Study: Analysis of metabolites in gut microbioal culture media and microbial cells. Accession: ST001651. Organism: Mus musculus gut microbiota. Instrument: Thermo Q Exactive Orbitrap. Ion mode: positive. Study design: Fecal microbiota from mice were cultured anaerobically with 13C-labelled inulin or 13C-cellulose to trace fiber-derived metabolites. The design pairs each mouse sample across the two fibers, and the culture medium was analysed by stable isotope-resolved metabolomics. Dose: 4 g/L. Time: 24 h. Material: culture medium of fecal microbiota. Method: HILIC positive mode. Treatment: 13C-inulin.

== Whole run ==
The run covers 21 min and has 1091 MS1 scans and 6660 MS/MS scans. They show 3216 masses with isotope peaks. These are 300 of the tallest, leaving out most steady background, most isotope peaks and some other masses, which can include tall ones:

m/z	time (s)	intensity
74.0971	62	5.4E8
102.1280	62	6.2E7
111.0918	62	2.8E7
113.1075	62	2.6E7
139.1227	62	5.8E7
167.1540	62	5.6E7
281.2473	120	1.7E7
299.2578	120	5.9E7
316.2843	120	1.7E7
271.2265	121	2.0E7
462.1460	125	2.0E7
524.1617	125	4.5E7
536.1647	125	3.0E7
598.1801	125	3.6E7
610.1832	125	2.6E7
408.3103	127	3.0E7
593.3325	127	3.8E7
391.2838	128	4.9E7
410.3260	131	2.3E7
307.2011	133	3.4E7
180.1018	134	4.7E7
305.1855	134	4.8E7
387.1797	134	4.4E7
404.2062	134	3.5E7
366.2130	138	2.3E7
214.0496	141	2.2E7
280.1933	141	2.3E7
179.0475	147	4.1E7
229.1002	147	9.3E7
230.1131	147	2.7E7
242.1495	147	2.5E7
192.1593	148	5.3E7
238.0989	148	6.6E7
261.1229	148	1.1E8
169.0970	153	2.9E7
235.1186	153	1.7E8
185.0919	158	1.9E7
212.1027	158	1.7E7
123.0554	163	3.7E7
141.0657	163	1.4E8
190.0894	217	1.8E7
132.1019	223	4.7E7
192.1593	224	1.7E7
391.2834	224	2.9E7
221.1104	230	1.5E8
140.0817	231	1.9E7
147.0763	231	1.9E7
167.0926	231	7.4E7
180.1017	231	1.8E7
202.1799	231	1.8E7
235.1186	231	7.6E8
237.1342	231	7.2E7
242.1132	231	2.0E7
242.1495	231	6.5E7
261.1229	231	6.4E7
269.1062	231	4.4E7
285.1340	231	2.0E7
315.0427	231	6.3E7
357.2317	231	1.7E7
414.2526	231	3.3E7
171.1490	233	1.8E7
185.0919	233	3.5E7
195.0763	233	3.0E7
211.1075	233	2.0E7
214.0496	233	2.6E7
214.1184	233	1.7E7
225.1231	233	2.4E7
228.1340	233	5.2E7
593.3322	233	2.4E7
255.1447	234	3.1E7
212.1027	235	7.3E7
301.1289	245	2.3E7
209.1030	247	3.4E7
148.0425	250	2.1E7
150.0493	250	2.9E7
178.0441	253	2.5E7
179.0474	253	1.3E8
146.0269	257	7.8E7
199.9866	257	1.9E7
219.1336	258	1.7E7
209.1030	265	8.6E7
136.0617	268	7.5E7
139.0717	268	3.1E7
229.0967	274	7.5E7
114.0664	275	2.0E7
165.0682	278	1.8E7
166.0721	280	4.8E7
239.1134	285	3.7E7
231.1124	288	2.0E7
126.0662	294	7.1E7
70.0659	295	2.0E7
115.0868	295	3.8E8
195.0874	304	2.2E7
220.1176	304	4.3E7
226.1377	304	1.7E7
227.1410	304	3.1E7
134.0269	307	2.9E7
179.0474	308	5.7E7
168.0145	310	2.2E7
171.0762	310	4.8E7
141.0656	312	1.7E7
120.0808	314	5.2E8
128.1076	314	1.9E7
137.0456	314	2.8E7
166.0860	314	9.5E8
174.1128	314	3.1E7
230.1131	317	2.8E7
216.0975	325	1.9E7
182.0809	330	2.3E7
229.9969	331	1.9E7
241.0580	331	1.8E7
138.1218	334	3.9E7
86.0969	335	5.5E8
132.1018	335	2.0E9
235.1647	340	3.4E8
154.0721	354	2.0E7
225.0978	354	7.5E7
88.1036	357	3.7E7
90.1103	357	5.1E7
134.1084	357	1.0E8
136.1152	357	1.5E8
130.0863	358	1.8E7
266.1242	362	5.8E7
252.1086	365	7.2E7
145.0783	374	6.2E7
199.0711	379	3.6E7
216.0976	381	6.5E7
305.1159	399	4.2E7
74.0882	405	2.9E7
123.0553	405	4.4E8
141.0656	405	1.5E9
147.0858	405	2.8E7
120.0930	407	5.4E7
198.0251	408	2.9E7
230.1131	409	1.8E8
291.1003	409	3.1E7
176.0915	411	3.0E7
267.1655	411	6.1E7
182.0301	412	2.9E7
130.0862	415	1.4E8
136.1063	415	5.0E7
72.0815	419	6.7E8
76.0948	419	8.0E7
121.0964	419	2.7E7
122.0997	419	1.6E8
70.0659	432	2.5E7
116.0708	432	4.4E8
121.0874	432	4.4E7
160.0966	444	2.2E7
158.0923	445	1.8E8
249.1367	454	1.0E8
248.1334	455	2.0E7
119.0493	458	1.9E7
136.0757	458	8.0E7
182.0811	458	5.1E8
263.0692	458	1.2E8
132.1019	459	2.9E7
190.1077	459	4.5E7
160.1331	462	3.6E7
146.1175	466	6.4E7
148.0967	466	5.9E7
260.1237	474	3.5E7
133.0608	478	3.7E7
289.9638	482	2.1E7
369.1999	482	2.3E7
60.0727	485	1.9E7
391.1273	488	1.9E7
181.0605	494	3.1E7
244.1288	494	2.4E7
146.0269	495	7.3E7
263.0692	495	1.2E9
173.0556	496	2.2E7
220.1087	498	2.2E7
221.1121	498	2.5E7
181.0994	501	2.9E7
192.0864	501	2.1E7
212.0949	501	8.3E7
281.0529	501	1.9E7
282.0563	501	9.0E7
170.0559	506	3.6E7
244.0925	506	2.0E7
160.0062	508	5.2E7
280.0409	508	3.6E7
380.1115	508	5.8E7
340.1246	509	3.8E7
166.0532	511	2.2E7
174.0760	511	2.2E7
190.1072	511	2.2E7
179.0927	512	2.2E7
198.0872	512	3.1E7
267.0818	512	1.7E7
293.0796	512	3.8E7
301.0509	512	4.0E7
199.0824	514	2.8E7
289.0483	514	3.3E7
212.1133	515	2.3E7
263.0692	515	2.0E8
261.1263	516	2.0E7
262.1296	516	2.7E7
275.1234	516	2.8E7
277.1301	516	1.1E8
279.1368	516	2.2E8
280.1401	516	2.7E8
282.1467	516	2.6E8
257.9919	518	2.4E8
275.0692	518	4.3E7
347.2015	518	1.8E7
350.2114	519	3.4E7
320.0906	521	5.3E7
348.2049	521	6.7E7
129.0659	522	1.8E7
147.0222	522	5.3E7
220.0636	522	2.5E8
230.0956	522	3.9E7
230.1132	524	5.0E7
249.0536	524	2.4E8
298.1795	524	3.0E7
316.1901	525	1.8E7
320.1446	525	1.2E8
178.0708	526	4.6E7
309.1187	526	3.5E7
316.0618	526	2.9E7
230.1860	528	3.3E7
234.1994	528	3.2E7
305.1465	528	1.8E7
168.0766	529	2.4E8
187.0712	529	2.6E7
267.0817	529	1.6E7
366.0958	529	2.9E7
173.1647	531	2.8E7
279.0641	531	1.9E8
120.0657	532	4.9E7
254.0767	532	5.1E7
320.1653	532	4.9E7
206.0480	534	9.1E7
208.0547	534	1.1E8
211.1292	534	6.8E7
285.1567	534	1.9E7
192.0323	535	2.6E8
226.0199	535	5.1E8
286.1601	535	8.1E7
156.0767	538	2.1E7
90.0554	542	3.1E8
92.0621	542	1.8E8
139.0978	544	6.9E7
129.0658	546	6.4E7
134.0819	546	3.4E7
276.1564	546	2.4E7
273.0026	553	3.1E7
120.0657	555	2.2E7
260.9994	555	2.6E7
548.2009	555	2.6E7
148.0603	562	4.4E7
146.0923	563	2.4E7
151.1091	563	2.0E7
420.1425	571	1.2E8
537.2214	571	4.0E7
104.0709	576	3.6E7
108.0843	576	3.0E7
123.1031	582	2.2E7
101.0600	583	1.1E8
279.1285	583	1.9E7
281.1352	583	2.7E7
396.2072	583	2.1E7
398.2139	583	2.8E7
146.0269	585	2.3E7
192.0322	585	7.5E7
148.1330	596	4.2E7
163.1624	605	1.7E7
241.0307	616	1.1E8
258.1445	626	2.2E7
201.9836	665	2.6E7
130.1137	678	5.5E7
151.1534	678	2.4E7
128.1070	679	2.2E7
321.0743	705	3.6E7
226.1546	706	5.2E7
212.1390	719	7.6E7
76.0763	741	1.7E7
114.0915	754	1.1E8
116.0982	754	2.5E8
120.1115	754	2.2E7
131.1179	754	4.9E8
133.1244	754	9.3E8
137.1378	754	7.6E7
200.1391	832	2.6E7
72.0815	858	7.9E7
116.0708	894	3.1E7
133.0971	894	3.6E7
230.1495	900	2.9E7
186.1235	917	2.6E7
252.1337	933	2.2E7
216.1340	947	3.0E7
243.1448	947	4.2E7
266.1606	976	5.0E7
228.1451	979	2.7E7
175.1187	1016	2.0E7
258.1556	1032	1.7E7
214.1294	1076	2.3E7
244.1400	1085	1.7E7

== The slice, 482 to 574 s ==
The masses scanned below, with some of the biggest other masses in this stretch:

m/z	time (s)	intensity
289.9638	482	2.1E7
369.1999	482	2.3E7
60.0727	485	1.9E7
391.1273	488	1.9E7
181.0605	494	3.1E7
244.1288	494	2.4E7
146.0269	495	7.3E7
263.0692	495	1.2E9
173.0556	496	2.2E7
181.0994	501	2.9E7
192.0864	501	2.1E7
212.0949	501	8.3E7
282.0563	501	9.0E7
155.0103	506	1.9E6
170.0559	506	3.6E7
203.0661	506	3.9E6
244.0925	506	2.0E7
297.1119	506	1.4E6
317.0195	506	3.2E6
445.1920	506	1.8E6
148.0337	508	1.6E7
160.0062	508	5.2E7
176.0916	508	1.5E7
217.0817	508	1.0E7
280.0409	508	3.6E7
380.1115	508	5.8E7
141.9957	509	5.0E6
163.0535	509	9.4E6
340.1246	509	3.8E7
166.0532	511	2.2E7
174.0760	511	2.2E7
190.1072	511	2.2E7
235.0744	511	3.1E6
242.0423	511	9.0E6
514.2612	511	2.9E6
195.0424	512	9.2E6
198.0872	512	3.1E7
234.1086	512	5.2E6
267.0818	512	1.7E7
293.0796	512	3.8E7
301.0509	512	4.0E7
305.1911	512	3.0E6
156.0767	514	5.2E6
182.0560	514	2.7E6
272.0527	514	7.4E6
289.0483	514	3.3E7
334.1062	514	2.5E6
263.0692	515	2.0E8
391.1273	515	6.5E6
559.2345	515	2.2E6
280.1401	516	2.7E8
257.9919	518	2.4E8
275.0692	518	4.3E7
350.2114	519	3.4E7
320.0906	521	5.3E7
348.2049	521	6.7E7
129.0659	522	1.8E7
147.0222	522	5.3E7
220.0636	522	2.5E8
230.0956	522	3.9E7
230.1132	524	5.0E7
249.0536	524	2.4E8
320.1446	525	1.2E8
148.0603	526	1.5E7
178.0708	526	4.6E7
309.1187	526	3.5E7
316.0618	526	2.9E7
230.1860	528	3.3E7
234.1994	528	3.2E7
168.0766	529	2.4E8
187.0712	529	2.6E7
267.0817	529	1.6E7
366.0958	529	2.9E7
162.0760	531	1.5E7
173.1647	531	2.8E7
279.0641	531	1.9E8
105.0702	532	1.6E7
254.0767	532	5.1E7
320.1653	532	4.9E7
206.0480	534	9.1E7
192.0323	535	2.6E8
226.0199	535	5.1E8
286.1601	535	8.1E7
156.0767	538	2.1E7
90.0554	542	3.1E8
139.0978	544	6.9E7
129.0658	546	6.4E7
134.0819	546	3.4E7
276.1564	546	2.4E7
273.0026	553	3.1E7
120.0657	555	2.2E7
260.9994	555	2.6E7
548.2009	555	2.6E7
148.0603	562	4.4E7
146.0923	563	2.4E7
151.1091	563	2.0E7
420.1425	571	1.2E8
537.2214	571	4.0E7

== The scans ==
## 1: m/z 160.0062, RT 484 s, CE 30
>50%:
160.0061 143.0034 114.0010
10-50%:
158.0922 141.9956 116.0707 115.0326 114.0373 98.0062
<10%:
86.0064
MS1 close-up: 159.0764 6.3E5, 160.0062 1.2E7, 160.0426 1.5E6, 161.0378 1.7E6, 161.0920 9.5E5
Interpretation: Losses from the precursor: H2O to 141.9956, CH2O2 to 114.0010, C2H2O3 to 86.0064. Fragments: 114.0010 C4H4NOS+, 98.0062 C4H4NS+. Ion C5H6NO3S+, likely [M+H]+ of C5H5NO3S; structure open.
Structure candidates for C5H5NO3S [M+H]+, most likely first:
- O=C(O)C1=NC=CS(O)=C1 (in silico) (0.18)
- something else (0.82)

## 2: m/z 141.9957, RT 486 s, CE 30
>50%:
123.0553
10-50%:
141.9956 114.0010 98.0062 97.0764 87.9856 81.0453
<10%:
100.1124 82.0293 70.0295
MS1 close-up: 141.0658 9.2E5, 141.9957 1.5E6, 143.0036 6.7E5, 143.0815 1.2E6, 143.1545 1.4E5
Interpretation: Appears at about the same time as scan 1, which has this ion among its fragments, so it may be a piece broken off in the ion source. Going by this scan only: Losses from the precursor: CO to 114.0010, CO2 to 98.0062. Fragment formulas: 114.0010 C4H4NOS+, 98.0062 C4H4NS+, 87.9856 C2H2NOS+, 82.0293 C4H4NO+, 70.0295 C3H4NO+. Tentative composition C5H4NO2S+. Much of the strong signal is not assigned to this ion.

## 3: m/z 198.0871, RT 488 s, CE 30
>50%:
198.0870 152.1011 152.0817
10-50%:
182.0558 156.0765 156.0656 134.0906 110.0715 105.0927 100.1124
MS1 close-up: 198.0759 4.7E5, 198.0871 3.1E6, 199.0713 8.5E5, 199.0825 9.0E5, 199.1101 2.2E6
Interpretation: Losses from the precursor: C2H2O to 156.0765, CH2O2 to 152.0817. Tentatively N-Acetylhistidine, CC(=O)NC(Cc1cnc[nH]1)C(=O)O or a related isomer (C8H11N3O3, [M+H]+).
Structure candidates for C8H11N3O3 [M+H]+, most likely first:
- N-Acetylhistidine, CC(=O)NC(Cc1cnc[nH]1)C(=O)O (0.26)
- something else (0.74)

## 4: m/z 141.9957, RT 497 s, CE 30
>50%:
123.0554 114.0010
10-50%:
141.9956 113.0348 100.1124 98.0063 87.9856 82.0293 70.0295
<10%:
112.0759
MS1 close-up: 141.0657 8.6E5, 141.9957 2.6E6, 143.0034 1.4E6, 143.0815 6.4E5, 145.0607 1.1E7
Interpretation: This mass peaks at the same time as that of scan 1, which has this ion among its fragments, so it may be a piece broken off in the ion source. Going by this scan only: Losses from the precursor: CO to 114.0010, CO2 to 98.0063. Tentative composition C5H4NO2S+.

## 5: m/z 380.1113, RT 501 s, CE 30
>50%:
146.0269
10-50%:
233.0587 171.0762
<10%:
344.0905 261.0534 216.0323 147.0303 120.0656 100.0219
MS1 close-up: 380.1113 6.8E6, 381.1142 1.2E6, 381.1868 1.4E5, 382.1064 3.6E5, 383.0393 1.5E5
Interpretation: Assigned product ions: 233.0587 C8H13N2O4S+, 171.0762 C7H11N2O3+, 146.0269 C5H8NO2S+, 120.0656 C4H10NO3+. Ion C13H22N3O8S+, likely [M+H]+ of C13H21N3O8S; structure open.

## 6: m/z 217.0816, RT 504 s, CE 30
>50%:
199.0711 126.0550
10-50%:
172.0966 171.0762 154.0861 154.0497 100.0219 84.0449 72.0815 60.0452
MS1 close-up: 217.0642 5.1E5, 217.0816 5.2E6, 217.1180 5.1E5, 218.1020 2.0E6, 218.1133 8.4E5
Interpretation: Fragment formulas: 199.0711 C8H11N2O4+, 171.0762 C7H11N2O3+, 126.0550 C6H8NO2+. Ion C8H13N2O5+, likely [M+H]+ of C8H12N2O5; structure open.

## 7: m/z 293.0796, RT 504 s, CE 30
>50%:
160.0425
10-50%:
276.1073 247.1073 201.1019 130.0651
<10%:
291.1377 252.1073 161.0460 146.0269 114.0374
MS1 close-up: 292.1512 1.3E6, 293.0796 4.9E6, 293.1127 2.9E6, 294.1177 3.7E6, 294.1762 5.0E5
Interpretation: Ion C10H17N2O6S+, likely [M+H]+ of C10H16N2O6S; structure open. Class: Carboxylic acids and derivatives. This scan alone may not settle the call.

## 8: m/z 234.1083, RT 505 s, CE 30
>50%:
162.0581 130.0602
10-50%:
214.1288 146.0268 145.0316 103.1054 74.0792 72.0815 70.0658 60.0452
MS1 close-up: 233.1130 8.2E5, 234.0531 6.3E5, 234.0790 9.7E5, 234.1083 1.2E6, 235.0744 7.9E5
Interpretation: Ion formula C8H16N3O5+; adduct and structure open. This scan alone may not settle the call. Much of the strong signal is not assigned to this ion. The spectrum may be mixed.

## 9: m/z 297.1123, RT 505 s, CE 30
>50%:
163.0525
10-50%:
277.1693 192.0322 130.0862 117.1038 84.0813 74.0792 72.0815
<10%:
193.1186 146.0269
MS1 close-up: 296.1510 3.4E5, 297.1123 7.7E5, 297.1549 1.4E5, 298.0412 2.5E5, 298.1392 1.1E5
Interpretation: Small ions: 130.0862 C6H12NO2+, 84.0813 C5H10N+, 72.0815 C4H10N+. Formula: undetermined. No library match.

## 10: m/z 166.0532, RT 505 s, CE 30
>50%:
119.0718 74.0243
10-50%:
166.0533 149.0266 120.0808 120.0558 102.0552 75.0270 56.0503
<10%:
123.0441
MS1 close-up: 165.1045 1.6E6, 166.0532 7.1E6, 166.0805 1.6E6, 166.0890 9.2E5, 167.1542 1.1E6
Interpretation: Losses from the precursor: NH3 to 149.0266. [M+H]+ of C5H11NO3S; best candidate, uncertain: Methionine sulfoxide, C[S+]([O-])CCC(N)C(=O)O. This scan alone may not settle the call.
Structure candidates, most likely first:
- Methionine sulfoxide, C[S+]([O-])CCC(N)C(=O)O as [M+H]+ (0.57)
- 2-amino-4-[hydroxy(methyl)sulfonio]butanoate, C[S+](O)CCC(N)C(=O)O as [M]+ (0.10)
- something else (0.33)

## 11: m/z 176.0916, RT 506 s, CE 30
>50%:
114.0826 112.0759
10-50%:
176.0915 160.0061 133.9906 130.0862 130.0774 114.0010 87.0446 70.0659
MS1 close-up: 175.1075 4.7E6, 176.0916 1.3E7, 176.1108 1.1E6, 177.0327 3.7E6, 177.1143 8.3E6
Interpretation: Ion C7H14NO4+, likely [M+H]+ of C7H13NO4; structure open.

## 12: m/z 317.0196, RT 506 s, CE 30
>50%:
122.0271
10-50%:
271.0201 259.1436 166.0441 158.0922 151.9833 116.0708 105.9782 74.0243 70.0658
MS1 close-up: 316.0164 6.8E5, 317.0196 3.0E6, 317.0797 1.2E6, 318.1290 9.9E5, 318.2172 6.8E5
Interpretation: Small ions: 116.0708 C5H10NO2+, 74.0243 C2H4NO2+, 70.0658 C4H8N+. Possible markers: 70.0658 (proline immonium). Formula: undetermined. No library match.

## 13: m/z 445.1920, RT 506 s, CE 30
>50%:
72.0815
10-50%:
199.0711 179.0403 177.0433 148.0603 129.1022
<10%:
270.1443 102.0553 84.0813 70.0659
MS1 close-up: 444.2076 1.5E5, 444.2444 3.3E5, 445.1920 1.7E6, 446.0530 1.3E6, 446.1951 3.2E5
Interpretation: Small ions: 129.1022 C6H13N2O+, 72.0815 C4H10N+, 70.0659 C4H8N+. Formula: undetermined. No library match.

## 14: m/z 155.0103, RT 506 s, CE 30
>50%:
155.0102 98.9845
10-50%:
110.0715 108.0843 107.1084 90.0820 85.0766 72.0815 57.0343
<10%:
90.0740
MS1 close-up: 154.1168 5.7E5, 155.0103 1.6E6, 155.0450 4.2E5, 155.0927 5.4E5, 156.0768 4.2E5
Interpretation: Losses from the precursor: H3PO4 to 57.0343. Ion formula C3H8O5P+; adduct and structure open.

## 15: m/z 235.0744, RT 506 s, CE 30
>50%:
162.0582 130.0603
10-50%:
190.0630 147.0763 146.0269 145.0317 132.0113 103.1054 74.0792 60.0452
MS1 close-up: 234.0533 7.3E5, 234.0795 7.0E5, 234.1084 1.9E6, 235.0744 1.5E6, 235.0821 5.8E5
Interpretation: Tentative composition C8H15N2O4S+. This ion alone may not settle the call.

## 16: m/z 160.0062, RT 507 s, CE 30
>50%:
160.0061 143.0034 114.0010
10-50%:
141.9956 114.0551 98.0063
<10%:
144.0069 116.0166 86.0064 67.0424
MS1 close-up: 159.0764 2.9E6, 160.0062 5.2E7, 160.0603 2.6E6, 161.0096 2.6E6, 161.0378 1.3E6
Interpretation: Peaks explained: 141.9956 C5H4NO2S+, 116.0166 C4H6NOS+, 114.0010 C4H4NOS+, 98.0063 C4H4NS+, 86.0064 C3H4NS+. Ion formula C5H6NO3S+; adduct and structure open.

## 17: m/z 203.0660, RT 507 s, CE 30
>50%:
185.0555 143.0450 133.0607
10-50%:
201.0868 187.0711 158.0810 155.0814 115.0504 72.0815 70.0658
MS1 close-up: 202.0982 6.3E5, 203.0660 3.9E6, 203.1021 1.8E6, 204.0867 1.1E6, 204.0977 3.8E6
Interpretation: Ion formula C7H11N2O5+; adduct and structure open.

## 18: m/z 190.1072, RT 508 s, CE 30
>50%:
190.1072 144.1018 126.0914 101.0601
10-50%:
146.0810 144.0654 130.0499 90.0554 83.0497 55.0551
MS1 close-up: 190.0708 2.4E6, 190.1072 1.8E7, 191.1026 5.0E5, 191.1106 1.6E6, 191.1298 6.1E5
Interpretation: Peaks explained: 144.1018 C7H14NO2+, 126.0914 C7H12NO+, 101.0601 C5H9O2+, 90.0554 C3H8NO2+. Ion formula C8H16NO4+; adduct and structure open. Class: Carboxylic acids and derivatives.

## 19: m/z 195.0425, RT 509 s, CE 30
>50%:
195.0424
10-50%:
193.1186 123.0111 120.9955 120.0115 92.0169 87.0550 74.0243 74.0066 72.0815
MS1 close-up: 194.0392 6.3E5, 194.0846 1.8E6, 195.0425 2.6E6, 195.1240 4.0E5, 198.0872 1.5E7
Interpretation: Losses from the precursor: C2H5NO2 to 120.0115. Tentative composition C5H11N2O4S+. This ion alone may not settle the call.

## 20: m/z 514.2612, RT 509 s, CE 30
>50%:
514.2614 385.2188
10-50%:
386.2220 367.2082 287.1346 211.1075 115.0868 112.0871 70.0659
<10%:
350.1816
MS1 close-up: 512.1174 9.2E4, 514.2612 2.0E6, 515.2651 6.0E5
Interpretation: Losses from the precursor: C5H7NO3 to 385.2188. Assigned ions: 385.2188 C16H29N6O5+, 287.1346 C11H19N4O5+, 211.1075 C10H15N2O3+. Ion C21H36N7O8+, likely [M+H]+ of C21H35N7O8; structure open.

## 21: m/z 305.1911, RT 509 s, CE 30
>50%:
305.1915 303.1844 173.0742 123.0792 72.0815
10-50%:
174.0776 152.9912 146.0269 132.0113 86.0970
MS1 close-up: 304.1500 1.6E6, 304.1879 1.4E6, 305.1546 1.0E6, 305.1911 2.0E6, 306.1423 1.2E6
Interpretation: Small ions: 86.0970 C5H12N+, 72.0815 C4H10N+. Possible markers: 86.0970 (leucine or isoleucine immonium). Formula: undetermined. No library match. The spectrum may be mixed.

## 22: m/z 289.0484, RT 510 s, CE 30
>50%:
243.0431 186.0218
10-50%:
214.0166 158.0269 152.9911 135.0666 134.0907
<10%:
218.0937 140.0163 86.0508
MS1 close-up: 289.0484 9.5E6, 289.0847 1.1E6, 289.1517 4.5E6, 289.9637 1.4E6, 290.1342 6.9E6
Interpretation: Ion formula C10H13N2O6S+; adduct and structure open.

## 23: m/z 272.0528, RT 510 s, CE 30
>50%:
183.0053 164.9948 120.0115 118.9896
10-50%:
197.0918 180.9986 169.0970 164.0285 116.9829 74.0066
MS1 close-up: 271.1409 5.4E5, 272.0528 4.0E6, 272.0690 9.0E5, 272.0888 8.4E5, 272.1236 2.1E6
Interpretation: Formula: undetermined. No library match. The spectrum may be mixed.

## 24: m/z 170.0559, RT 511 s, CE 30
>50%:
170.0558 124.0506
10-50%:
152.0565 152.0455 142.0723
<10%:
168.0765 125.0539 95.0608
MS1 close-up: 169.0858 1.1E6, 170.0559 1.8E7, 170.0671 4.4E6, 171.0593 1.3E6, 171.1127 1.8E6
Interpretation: Ion C6H8N3O3+, likely [M+H]+ of C6H7N3O3; structure open.

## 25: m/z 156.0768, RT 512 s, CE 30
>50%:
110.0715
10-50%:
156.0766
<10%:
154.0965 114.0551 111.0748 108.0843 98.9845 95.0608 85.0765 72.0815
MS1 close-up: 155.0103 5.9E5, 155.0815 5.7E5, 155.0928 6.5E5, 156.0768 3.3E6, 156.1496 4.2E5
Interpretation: This mass peaks at the same time as that of scan 3, which has this ion among its fragments, so it may be a piece broken off in the ion source. Without that clue: Ion formula C6H10N3O2+; adduct and structure open. May be an in-source fragment.

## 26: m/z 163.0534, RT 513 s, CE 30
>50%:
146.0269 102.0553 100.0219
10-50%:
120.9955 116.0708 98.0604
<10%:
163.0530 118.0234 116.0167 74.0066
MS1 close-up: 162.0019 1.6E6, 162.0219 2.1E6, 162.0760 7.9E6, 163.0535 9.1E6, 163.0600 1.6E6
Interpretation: Ion formula C5H11N2O2S+; adduct and structure open.
Structure candidates for C5H10N2O2S [M+H]+, most likely first:
- 2-amino-3-(2-iminoethylsulfanyl)propanoic acid, N=CCSCC(N)C(=O)O (0.15)
- NCC1NC(C(=O)O)CS1 (in silico) (0.05)
- something else (0.80)

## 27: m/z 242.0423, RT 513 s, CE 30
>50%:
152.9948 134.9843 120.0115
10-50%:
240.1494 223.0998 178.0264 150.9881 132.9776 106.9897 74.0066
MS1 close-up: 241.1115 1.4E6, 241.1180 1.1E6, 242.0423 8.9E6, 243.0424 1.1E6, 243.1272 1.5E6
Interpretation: Losses from the precursor: CH2O2 + H2O to 178.0264. Formula: undetermined. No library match.

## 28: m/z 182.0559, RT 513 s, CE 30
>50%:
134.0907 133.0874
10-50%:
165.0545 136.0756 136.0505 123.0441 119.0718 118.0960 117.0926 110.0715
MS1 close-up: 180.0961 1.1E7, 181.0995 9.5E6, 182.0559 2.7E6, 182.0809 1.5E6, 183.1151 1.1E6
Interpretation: This mass peaks at the same time as that of scan 3, whose fragments include this mass, so it may be a piece broken off in the ion source. Without that clue: Losses from the precursor: CH2O2 to 136.0505. Ion formula C7H8N3O3+; adduct and structure open. This ion alone may not settle the call. Much of the strong signal is not assigned to this ion.

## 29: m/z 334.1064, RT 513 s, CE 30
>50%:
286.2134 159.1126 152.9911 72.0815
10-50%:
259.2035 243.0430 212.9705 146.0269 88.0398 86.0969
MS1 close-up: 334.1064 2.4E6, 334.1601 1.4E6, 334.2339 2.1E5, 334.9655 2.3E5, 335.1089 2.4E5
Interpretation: Ion formula C12H20N3O6S+; adduct and structure open. This ion alone may not settle the call.

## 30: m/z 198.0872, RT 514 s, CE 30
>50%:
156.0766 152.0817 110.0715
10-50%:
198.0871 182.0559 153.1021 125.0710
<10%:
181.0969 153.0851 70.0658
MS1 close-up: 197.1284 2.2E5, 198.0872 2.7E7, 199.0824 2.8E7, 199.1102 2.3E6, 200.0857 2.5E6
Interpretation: C8H11N3O3, [M+H]+: N-Acetylhistidine or an isomer (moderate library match). CC(=O)NC(Cc1cnc[nH]1)C(=O)O

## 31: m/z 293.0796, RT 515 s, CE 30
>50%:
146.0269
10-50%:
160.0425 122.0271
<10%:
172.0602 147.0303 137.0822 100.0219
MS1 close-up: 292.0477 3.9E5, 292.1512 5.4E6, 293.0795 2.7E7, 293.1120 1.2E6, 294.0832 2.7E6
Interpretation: Ion C10H17N2O6S+, likely [M+H]+ of C10H16N2O6S; structure open.

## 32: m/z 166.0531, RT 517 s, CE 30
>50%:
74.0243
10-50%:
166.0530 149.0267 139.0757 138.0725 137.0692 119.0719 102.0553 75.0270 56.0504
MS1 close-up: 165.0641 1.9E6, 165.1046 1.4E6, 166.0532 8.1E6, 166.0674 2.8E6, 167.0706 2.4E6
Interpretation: Losses from the precursor: NH3 to 149.0267. Assigned ions: 149.0267 C5H9O3S+, 102.0553 C4H8NO2+, 74.0243 C2H4NO2+, 56.0504 C3H6N+. [M+H]+ of C5H11NO3S; best candidate, uncertain: Methionine sulfoxide, C[S+]([O-])CCC(N)C(=O)O.

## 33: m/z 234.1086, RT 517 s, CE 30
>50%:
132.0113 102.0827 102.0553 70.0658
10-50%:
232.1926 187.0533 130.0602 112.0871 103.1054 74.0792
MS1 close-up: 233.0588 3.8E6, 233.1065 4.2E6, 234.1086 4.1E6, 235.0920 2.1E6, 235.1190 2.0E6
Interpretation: Ion C8H16N3O5+, likely [M+H]+ of C8H15N3O5; structure open. Much of the strong signal is not assigned to this ion. The spectrum may be mixed.

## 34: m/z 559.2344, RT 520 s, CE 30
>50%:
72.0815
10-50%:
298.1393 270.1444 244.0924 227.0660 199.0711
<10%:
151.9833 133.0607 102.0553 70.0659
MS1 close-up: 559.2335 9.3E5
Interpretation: Small ions: 102.0553 C4H8NO2+, 72.0815 C4H10N+, 70.0659 C4H8N+. Formula: undetermined. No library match.

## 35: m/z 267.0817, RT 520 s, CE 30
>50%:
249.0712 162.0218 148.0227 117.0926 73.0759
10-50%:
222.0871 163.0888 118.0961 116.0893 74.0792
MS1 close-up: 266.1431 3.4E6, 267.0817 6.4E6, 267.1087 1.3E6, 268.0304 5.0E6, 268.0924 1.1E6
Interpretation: Losses from the precursor: H2O to 249.0712. Small ions: 73.0759 C3H9N2+. Formula: undetermined. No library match.

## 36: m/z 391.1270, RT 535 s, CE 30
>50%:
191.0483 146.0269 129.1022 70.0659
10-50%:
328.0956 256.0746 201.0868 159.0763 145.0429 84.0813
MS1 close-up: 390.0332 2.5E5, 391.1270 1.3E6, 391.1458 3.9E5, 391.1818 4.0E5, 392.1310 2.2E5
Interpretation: Small ions: 159.0763 C6H11N2O3+, 129.1022 C6H13N2O+, 84.0813 C5H10N+, 70.0659 C4H8N+. Possible markers: 84.0813 (lysine or pipecolate immonium), 70.0659 (proline immonium). Formula: undetermined. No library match.

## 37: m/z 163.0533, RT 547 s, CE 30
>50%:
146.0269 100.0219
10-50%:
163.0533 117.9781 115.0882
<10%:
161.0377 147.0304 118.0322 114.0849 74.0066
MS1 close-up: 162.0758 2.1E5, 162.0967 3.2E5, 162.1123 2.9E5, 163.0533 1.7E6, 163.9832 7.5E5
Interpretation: Ion formula C5H11N2O2S+; adduct and structure open. Class: Carboxylic acids and derivatives.
Structure candidates for C5H10N2O2S [M+H]+, most likely first:
- 2-amino-3-(2-iminoethylsulfanyl)propanoic acid, N=CCSCC(N)C(=O)O (0.20)
- NCC1NC(C(=O)O)CS1 (in silico) (0.13)
- something else (0.67)

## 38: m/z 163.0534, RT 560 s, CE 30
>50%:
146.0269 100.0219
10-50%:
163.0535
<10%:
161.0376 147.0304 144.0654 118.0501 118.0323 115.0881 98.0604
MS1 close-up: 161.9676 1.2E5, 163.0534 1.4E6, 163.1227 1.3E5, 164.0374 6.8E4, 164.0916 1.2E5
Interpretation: Ion formula C5H11N2O2S+; adduct and structure open.
Structure candidates for C5H10N2O2S [M+H]+, most likely first:
- 2-amino-3-(2-iminoethylsulfanyl)propanoic acid, N=CCSCC(N)C(=O)O (0.20)
- NCC1NC(C(=O)O)CS1 (in silico) (0.13)
- something else (0.67)

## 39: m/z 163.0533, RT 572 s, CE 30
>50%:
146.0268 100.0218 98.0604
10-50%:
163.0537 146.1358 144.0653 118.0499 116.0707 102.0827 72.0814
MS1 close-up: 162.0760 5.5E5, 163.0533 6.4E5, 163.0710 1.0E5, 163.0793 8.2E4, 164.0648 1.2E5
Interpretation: Ion formula C5H11N2O2S+; adduct and structure open. Class: Carboxylic acids and derivatives.
Structure candidates for C5H10N2O2S [M+H]+, most likely first:
- 2-amino-3-(2-iminoethylsulfanyl)propanoic acid, N=CCSCC(N)C(=O)O (0.20)
- NCC1NC(C(=O)O)CS1 (in silico) (0.13)
- something else (0.67)

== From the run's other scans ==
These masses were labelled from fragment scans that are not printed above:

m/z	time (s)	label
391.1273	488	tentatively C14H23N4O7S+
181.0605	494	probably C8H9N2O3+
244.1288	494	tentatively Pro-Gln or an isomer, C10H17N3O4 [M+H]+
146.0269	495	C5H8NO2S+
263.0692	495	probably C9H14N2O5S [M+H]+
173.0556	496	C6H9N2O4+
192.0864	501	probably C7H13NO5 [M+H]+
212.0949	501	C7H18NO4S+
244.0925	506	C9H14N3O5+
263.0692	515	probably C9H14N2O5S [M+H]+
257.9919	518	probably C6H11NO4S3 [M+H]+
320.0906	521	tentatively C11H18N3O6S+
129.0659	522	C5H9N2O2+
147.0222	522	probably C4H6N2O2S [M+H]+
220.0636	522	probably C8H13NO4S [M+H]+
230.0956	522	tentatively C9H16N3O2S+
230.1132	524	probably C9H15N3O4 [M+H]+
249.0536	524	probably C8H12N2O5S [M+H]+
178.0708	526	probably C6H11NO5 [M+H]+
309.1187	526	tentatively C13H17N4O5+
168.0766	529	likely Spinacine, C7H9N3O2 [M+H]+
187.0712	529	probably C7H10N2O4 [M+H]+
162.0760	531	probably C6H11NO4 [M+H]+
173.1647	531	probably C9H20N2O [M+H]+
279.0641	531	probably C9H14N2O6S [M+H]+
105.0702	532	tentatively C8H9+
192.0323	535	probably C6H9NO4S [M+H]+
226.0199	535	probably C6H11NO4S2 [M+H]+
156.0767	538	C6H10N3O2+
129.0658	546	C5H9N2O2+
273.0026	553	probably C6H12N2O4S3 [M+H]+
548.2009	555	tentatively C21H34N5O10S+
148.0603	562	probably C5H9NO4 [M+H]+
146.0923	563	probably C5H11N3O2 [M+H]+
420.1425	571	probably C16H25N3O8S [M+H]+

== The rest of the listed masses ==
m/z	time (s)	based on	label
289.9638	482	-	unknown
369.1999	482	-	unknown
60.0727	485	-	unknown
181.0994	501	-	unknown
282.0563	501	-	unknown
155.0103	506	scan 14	probably C3H8O5P+
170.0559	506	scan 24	probably C6H7N3O3 [M+H]+
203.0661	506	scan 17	C7H11N2O5+
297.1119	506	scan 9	unknown
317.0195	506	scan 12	unknown
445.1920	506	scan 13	unknown
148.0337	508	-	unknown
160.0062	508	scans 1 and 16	probably C5H5NO3S [M+H]+
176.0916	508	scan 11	probably C7H13NO4 [M+H]+
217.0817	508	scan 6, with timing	probably [M+H-NH3]+ of the molecule that gives 234.1086 (C8H15N3O5)
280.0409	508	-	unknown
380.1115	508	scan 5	probably C13H21N3O8S [M+H]+
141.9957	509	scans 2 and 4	tentatively C5H4NO2S+ (the spectrum may be mixed)
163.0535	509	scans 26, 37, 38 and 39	C5H11N2O2S+
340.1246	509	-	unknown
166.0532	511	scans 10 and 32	tentatively Methionine sulfoxide, C5H11NO3S [M+H]+
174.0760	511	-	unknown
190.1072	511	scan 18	C8H16NO4+
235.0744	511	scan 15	tentatively C8H15N2O4S+
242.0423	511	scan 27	unknown
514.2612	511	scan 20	probably C21H35N7O8 [M+H]+
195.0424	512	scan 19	tentatively C5H11N2O4S+
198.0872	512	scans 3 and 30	tentatively N-Acetylhistidine or an isomer, C8H11N3O3 [M+H]+
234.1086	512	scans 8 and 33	probably C8H15N3O5 [M+H]+ (the spectrum may be mixed)
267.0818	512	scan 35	unknown
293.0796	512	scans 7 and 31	probably C10H16N2O6S [M+H]+
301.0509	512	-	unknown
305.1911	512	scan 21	unknown
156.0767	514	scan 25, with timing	C6H10N3O2+, probably an in-source fragment of the molecule that gives 198.0872 (tentatively N-Acetylhistidine or an isomer)
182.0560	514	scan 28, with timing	C7H8N3O3+, probably an in-source fragment of the molecule that gives 198.0872 (tentatively N-Acetylhistidine or an isomer)
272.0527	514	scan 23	unknown
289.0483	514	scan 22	C10H13N2O6S+
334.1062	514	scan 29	probably C12H20N3O6S+
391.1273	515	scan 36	unknown
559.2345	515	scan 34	unknown
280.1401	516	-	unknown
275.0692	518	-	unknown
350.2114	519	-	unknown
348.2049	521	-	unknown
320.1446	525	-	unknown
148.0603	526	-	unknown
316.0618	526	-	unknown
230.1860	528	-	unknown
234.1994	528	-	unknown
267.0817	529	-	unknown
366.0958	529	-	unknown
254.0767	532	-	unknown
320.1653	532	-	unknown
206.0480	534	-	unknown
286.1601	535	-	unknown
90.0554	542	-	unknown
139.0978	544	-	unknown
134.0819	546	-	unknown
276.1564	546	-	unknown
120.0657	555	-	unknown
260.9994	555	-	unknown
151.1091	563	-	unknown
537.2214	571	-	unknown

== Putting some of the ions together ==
- At 512 s, 3 masses probably come from one molecule, tentatively N-Acetylhistidine or an isomer (C8H11N3O3): 198.0872 [M+H]+, 156.0767 fragment and 182.0560 fragment.
- At 512 s, 2 masses probably come from one molecule, C8H15N3O5: 234.1086 [M+H]+ and 217.0817 [M+H-NH3]+.